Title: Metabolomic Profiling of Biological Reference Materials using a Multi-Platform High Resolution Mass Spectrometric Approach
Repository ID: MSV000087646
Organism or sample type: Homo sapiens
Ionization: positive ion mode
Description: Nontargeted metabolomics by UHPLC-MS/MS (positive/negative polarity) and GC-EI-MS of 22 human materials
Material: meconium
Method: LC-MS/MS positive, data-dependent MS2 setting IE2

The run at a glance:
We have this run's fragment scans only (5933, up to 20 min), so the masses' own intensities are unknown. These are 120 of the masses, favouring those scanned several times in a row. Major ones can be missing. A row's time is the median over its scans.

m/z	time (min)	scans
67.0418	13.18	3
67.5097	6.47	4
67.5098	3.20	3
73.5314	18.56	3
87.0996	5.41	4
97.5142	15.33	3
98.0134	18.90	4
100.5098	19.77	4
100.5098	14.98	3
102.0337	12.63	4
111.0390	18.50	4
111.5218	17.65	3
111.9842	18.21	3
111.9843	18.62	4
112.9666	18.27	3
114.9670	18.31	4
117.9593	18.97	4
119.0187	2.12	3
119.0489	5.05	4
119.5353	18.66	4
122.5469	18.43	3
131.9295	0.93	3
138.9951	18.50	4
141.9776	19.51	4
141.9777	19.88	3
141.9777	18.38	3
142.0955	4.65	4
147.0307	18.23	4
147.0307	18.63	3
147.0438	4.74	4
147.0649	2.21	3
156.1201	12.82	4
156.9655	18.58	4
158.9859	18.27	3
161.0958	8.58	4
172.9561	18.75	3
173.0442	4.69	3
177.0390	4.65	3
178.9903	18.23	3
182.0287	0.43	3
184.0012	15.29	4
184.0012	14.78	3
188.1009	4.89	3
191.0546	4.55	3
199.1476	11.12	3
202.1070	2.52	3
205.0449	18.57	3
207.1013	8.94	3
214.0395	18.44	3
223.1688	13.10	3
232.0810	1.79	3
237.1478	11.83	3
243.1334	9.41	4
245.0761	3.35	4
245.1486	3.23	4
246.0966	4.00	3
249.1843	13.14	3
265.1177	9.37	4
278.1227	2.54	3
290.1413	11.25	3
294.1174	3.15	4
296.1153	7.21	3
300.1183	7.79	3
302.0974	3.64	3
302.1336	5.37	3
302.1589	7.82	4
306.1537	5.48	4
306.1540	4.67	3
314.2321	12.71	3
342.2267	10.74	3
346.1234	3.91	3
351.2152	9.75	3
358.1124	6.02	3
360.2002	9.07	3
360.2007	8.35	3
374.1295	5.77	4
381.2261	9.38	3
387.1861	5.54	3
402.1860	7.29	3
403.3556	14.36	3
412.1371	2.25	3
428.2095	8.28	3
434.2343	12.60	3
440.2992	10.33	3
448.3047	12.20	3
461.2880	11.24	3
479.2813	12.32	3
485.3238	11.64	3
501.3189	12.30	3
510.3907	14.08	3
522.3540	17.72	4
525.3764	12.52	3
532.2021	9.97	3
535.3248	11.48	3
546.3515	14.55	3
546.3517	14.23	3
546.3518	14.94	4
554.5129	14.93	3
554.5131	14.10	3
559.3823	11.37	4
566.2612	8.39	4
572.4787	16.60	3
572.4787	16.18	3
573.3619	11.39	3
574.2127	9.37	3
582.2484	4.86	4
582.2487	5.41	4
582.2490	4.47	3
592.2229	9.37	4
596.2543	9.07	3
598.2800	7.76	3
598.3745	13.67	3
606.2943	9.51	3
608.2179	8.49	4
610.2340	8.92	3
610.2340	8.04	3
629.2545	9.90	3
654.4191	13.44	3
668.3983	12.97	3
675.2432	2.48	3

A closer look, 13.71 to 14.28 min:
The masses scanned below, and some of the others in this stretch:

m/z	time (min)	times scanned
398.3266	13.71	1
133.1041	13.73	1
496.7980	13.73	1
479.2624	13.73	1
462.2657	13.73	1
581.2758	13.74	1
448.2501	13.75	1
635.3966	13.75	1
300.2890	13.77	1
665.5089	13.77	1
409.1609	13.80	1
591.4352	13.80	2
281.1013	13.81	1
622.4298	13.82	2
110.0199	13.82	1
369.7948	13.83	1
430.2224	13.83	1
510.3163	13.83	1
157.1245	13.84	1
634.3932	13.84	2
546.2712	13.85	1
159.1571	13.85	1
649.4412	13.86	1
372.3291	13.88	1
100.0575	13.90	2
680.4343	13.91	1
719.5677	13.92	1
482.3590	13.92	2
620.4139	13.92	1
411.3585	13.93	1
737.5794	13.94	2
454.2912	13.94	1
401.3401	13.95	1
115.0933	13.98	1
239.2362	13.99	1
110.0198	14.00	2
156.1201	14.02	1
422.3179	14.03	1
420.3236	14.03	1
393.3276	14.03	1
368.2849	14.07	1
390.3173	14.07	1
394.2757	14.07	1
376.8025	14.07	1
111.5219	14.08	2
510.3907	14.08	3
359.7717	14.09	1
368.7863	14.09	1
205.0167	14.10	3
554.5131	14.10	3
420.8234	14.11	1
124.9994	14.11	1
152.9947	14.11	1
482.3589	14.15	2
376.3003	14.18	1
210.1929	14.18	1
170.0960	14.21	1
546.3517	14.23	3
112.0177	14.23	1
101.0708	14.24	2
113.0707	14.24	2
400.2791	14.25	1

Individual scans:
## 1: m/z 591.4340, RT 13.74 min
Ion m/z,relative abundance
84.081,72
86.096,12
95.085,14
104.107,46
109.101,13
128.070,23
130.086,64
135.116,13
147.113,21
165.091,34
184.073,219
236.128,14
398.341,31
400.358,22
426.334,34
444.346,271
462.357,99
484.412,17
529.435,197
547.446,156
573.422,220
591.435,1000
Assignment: Fragments with one fitting formula: 147.113 C6H15N2O2+, 130.086 C6H12NO2+, 128.070 C6H10NO2+, 104.107 C5H14NO+, 95.085 C7H11+, 84.081 C5H10N+. Formula: undetermined. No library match.

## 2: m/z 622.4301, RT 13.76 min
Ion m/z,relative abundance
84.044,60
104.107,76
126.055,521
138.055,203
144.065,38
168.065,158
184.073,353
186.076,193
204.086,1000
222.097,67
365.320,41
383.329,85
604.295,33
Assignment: Fragments with one fitting formula: 168.065 C8H10NO3+, 138.055 C7H8NO2+, 126.055 C6H8NO2+, 104.107 C5H14NO+, 84.044 C4H6NO+. Formula: undetermined. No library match.

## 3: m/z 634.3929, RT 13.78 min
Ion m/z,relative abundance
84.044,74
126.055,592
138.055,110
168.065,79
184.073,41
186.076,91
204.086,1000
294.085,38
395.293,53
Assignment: Ion formula probably C35H56NO9+. Confidence 0.54.
Assigned peaks:
  m/z 395.293 C27H39O2+
  m/z 204.086 C8H14NO5+
  m/z 186.076 C8H12NO4+
  m/z 168.065 C8H10NO3+
  m/z 138.055 C7H8NO2+
  m/z 126.055 C6H8NO2+
  m/z 84.044 C4H6NO+
Ranked candidates for C35H55NO9 [M+H]+:
  CC(=O)NC1C(OC2CCC3(C)C(CCC4C3CC(=O)C3(C)C4CC4OC5(CCC(C)CO5)C(C)C43)C2)OC(CO)C(O)C1O 0.12
  CC(=O)NC1C(OC2CCC3(C)C(=CCC4C3CCC3(C)C4CC4OC5(CCC(C)CO5)C(C)C43O)C2)OC(CO)C(O)C1O (in silico) 0.06
  other 0.82

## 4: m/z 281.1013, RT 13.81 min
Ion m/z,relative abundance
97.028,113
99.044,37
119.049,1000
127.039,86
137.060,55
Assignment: Ion formula C14H17O6+; adduct and structure open. Confidence 0.95.
Assigned peaks:
  m/z 137.060 C8H9O2+
  m/z 127.039 C6H7O3+
  m/z 119.049 C8H7O+
  m/z 97.028 C5H5O2+

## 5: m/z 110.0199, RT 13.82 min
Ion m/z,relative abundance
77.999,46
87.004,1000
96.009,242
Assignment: Reads as inorganic or metal-containing ion. Confidence 0.92.

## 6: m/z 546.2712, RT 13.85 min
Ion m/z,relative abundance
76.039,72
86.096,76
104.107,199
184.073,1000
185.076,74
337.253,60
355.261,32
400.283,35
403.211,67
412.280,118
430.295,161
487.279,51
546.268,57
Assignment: Fragments with one fitting formula: 104.107 C5H14NO+, 86.096 C5H12N+, 76.039 C2H6NO2+. Formula: undetermined. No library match.

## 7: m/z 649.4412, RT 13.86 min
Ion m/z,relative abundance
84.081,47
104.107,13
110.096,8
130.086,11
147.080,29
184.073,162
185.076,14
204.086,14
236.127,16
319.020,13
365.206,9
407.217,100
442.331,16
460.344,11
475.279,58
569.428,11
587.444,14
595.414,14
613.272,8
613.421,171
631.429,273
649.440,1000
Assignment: C36H61N2O8+ fits the precursor's mass; [M+H]+ of C36H60N2O8. Structure not assigned.
Assigned peaks:
  m/z 649.440 C36H61N2O8+ precursor
  m/z 631.429 C36H59N2O7+ (loss of H2O)
  m/z 613.421 C36H57N2O6+ (loss of 2 H2O)
  m/z 475.279 C26H39N2O6+
  m/z 442.331 C28H44NO3+
  m/z 407.217 C21H31N2O6+
  m/z 236.127 C13H18NO3+
  m/z 204.086 C8H14NO5+
  m/z 147.080 C10H11O+
  m/z 130.086 C6H12NO2+
  m/z 104.107 C5H14NO+
  m/z 84.081 C5H10N+

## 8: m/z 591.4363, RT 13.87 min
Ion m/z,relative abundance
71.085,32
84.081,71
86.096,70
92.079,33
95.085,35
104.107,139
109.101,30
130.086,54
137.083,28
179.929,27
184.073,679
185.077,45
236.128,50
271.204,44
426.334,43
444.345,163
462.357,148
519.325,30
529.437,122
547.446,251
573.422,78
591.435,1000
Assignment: Precursor loses CO2 to 547.446. Fragments with one fitting formula: 130.086 C6H12NO2+, 104.107 C5H14NO+, 95.085 C7H11+, 86.096 C5H12N+, 84.081 C5H10N+. Formula: undetermined. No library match.

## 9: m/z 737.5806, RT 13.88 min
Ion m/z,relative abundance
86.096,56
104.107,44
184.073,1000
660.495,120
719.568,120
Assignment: [M+NH4]+ of PC 31:0, C39H78NO8P. Confidence 0.93.
Assigned peaks:
  m/z 719.568 C39H80N2O7P+ (loss of H2O)
  m/z 660.495 C36H71NO7P+
  m/z 184.073 C5H15NO4P+
  m/z 104.107 C5H14NO+
  m/z 86.096 C5H12N+

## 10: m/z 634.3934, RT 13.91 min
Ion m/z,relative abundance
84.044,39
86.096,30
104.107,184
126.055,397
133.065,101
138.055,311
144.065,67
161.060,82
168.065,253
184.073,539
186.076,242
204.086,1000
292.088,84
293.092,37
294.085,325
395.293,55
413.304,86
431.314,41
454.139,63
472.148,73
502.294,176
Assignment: Tentative formulas, best first: C35H56NO9+, score 0.66. Under C35H56NO9+: assigned product ions: 502.294 C32H40NO4+, 431.314 C27H43O4+, 413.304 C27H41O3+, 395.293 C27H39O2+, 204.086 C8H14NO5+, 186.076 C8H12NO4+, 168.065 C8H10NO3+, 161.060 C10H9O2+, 133.065 C9H9O+. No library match.

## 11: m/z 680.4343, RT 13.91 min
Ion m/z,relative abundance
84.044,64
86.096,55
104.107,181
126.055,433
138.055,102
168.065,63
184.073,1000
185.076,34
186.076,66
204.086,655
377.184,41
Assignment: Fragments with one fitting formula: 168.065 C8H10NO3+, 138.055 C7H8NO2+, 126.055 C6H8NO2+, 104.107 C5H14NO+, 86.096 C5H12N+, 84.044 C4H6NO+. Formula: undetermined. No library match.

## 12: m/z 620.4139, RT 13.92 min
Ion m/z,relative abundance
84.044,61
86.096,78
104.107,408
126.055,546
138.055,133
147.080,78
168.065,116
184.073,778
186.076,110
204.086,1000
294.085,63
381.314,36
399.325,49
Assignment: Tentative formulas, best first: C35H58NO8+, score 0.77. Under C35H58NO8+: fragment formulas: 399.325 C27H43O2+, 204.086 C8H14NO5+, 168.065 C8H10NO3+, 147.080 C10H11O+, 138.055 C7H8NO2+, 126.055 C6H8NO2+, 104.107 C5H14NO+, 86.096 C5H12N+, 84.044 C4H6NO+. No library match.

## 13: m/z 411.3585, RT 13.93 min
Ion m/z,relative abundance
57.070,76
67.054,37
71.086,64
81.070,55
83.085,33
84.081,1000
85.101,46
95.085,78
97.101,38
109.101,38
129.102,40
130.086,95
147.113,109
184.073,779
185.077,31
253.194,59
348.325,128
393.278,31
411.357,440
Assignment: Fragments with one fitting formula: 147.113 C6H15N2O2+, 130.086 C6H12NO2+, 95.085 C7H11+, 84.081 C5H10N+, 81.070 C6H9+, 71.086 C5H11+, 57.070 C4H9+. Formula: undetermined. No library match.

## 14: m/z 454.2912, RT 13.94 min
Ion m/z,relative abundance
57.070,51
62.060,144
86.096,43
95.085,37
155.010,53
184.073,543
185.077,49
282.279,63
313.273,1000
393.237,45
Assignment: Ion formula C21H45NO7P+; adduct and structure open. Confidence 1.00. Likely class: Glycerophospholipids.
Assigned peaks:
  m/z 313.273 C19H37O3+
  m/z 282.279 C18H36NO+
  m/z 184.073 C5H15NO4P+
  m/z 155.010 C3H8O5P+
  m/z 86.096 C5H12N+
  m/z 62.060 C2H8NO+
  m/z 57.070 C4H9+

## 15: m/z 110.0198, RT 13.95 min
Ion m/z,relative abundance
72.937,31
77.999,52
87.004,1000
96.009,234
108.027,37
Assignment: Reads as inorganic or metal-containing ion. Confidence 0.92.

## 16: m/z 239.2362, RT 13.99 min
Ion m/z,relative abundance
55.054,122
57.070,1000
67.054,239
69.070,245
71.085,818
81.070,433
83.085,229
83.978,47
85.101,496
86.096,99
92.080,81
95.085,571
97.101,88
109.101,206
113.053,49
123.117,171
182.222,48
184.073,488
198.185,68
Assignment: The ion is best explained as C16H31O+.
Assigned peaks:
  m/z 123.117 C9H15+
  m/z 109.101 C8H13+
  m/z 97.101 C7H13+
  m/z 95.085 C7H11+
  m/z 85.101 C6H13+
  m/z 83.085 C6H11+
  m/z 81.070 C6H9+
  m/z 71.085 C5H11+
  m/z 69.070 C5H9+
  m/z 67.054 C5H7+
  m/z 57.070 C4H9+
  m/z 55.054 C4H7+

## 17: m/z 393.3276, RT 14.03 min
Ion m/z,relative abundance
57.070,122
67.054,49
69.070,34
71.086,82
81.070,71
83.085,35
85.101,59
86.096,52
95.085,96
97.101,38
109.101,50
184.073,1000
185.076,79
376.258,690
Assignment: Fragments with one fitting formula: 109.101 C8H13+, 95.085 C7H11+, 86.096 C5H12N+, 85.101 C6H13+, 81.070 C6H9+, 71.086 C5H11+, 57.070 C4H9+. Formula: undetermined. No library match.

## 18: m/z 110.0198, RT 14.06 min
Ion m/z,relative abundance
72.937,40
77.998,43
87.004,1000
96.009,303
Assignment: Reads as inorganic or metal-containing ion. Confidence 0.92.

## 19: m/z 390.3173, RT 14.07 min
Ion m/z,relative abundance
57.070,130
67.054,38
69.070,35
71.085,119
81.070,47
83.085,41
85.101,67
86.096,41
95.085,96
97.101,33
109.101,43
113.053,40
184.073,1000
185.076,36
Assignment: Fragments with one fitting formula: 95.085 C7H11+, 85.101 C6H13+, 71.085 C5H11+, 57.070 C4H9+. Formula: undetermined. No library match.

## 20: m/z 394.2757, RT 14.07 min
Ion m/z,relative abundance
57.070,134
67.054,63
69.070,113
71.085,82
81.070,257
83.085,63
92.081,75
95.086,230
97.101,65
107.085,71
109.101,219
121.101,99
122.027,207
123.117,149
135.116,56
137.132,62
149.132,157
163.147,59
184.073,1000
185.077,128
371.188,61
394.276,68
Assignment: Fragments with one fitting formula: 163.147 C12H19+, 149.132 C11H17+, 137.132 C10H17+, 135.116 C10H15+, 123.117 C9H15+, 121.101 C9H13+, 109.101 C8H13+, 107.085 C8H11+, 97.101 C7H13+, 95.086 C7H11+, 83.085 C6H11+, 81.070 C6H9+, 71.085 C5H11+, 69.070 C5H9+, 67.054 C5H7+, 57.070 C4H9+. Formula: undetermined. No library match.

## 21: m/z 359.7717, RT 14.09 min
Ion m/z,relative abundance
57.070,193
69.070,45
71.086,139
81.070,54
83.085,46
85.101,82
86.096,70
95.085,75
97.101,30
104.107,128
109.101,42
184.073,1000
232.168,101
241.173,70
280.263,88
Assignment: Fragments with one fitting formula: 104.107 C5H14NO+, 95.085 C7H11+, 86.096 C5H12N+, 85.101 C6H13+, 81.070 C6H9+, 71.086 C5H11+, 57.070 C4H9+. Formula: undetermined. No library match.

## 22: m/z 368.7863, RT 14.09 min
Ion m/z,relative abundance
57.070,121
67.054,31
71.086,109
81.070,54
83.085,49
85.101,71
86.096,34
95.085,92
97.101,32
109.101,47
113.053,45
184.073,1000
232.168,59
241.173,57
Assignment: Fragments with one fitting formula: 95.085 C7H11+, 85.101 C6H13+, 81.070 C6H9+, 71.086 C5H11+, 57.070 C4H9+. Formula: undetermined. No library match.

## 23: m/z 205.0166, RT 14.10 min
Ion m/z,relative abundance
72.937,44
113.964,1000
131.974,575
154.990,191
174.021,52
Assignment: Reads as inorganic or metal-containing ion. Confidence 0.80.

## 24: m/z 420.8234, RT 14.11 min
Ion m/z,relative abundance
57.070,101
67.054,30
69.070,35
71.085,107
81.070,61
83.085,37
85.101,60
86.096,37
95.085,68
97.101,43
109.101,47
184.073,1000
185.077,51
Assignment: Fragments with one fitting formula: 95.085 C7H11+, 85.101 C6H13+, 81.070 C6H9+, 71.085 C5H11+, 57.070 C4H9+. Formula: undetermined. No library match.

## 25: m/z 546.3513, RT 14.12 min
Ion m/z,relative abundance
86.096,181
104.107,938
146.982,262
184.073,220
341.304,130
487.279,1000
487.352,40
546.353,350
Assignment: C26H54NNaO7P+; most likely C26H54NO7P as [M+Na]+. No structure assigned. Confidence 0.96. Likely class: Glycerophospholipids.
Assigned peaks:
  m/z 546.353 C26H54NNaO7P+ precursor
  m/z 487.279 C23H45NaO7P+ (loss of C3H9N)
  m/z 341.304 C21H41O3+
  m/z 146.982 C2H5NaO4P+
  m/z 104.107 C5H14NO+
  m/z 86.096 C5H12N+

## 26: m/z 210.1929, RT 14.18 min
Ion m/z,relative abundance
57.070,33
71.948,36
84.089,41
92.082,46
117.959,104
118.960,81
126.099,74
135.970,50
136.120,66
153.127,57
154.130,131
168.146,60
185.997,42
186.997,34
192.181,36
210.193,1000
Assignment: Ion formula probably C14H25O+. What was isolated is the M+1 isotope of that ion.

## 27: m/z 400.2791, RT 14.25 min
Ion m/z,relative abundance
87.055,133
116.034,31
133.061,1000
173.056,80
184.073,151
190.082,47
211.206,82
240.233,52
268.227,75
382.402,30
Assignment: [M+H]+ of C20H37N3O5; a weak lead is CCCCCCCCCCCCCC(=O)NCC(=O)NC(CC(N)=O)C(=O)O or something close to it. Confidence 0.67. Likely class: Carboxylic acids and derivatives.
Assigned peaks:
  m/z 268.227 C16H30NO2+
  m/z 211.206 C14H27O+
  m/z 190.082 C6H12N3O4+
  m/z 173.056 C6H9N2O4+
  m/z 133.061 C4H9N2O3+
  m/z 87.055 C3H7N2O+

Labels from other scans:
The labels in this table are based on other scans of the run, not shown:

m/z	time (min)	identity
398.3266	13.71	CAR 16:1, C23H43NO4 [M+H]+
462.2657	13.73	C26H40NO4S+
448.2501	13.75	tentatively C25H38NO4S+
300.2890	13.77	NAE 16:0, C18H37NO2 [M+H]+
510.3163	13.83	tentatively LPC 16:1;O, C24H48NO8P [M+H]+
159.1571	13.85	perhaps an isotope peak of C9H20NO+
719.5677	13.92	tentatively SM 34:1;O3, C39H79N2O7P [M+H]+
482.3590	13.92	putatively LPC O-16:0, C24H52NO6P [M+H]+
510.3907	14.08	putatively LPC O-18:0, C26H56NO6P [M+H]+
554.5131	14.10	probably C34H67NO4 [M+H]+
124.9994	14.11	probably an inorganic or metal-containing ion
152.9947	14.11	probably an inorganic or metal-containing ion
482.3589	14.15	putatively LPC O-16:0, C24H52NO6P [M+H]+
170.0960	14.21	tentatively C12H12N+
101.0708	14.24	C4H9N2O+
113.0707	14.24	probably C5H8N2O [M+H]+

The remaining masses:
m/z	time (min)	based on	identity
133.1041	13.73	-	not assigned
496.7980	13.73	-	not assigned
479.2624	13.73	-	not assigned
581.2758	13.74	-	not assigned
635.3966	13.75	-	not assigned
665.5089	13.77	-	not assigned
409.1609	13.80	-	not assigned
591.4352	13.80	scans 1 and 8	not assigned
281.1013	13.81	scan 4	C14H17O6+
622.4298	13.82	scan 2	not assigned
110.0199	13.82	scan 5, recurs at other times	probably an inorganic or metal-containing ion (perhaps background, or a peak's tail)
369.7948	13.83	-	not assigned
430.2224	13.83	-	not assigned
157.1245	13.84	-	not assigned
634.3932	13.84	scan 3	tentatively C35H56NO9+
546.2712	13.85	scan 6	not assigned
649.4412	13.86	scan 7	probably C36H60N2O8 [M+H]+
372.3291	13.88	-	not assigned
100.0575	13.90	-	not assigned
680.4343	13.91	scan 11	not assigned
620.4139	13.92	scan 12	not assigned
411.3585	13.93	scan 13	not assigned
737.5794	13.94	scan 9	PC 31:0, C39H78NO8P [M+NH4]+
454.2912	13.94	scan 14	C21H45NO7P+
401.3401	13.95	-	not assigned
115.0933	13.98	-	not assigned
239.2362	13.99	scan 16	C16H31O+
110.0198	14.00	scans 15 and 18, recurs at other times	probably an inorganic or metal-containing ion (perhaps background, or a peak's tail)
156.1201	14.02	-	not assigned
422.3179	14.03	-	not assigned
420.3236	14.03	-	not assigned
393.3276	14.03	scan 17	not assigned
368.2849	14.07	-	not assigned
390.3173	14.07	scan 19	not assigned
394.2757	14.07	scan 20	not assigned
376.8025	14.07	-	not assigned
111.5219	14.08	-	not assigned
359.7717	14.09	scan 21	not assigned
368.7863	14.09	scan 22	not assigned
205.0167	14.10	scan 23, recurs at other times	probably an inorganic or metal-containing ion (perhaps background, or a peak's tail)
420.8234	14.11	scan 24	not assigned
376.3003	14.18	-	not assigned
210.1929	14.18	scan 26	perhaps an isotope peak of C14H25O+
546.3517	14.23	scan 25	probably C26H54NO7P [M+Na]+
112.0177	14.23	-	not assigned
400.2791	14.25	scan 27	tentatively CCCCCCCCCCCCCC(=O)NCC(=O)NC(CC(N)=O)C(=O)O or an isomer, C20H37N3O5 [M+H]+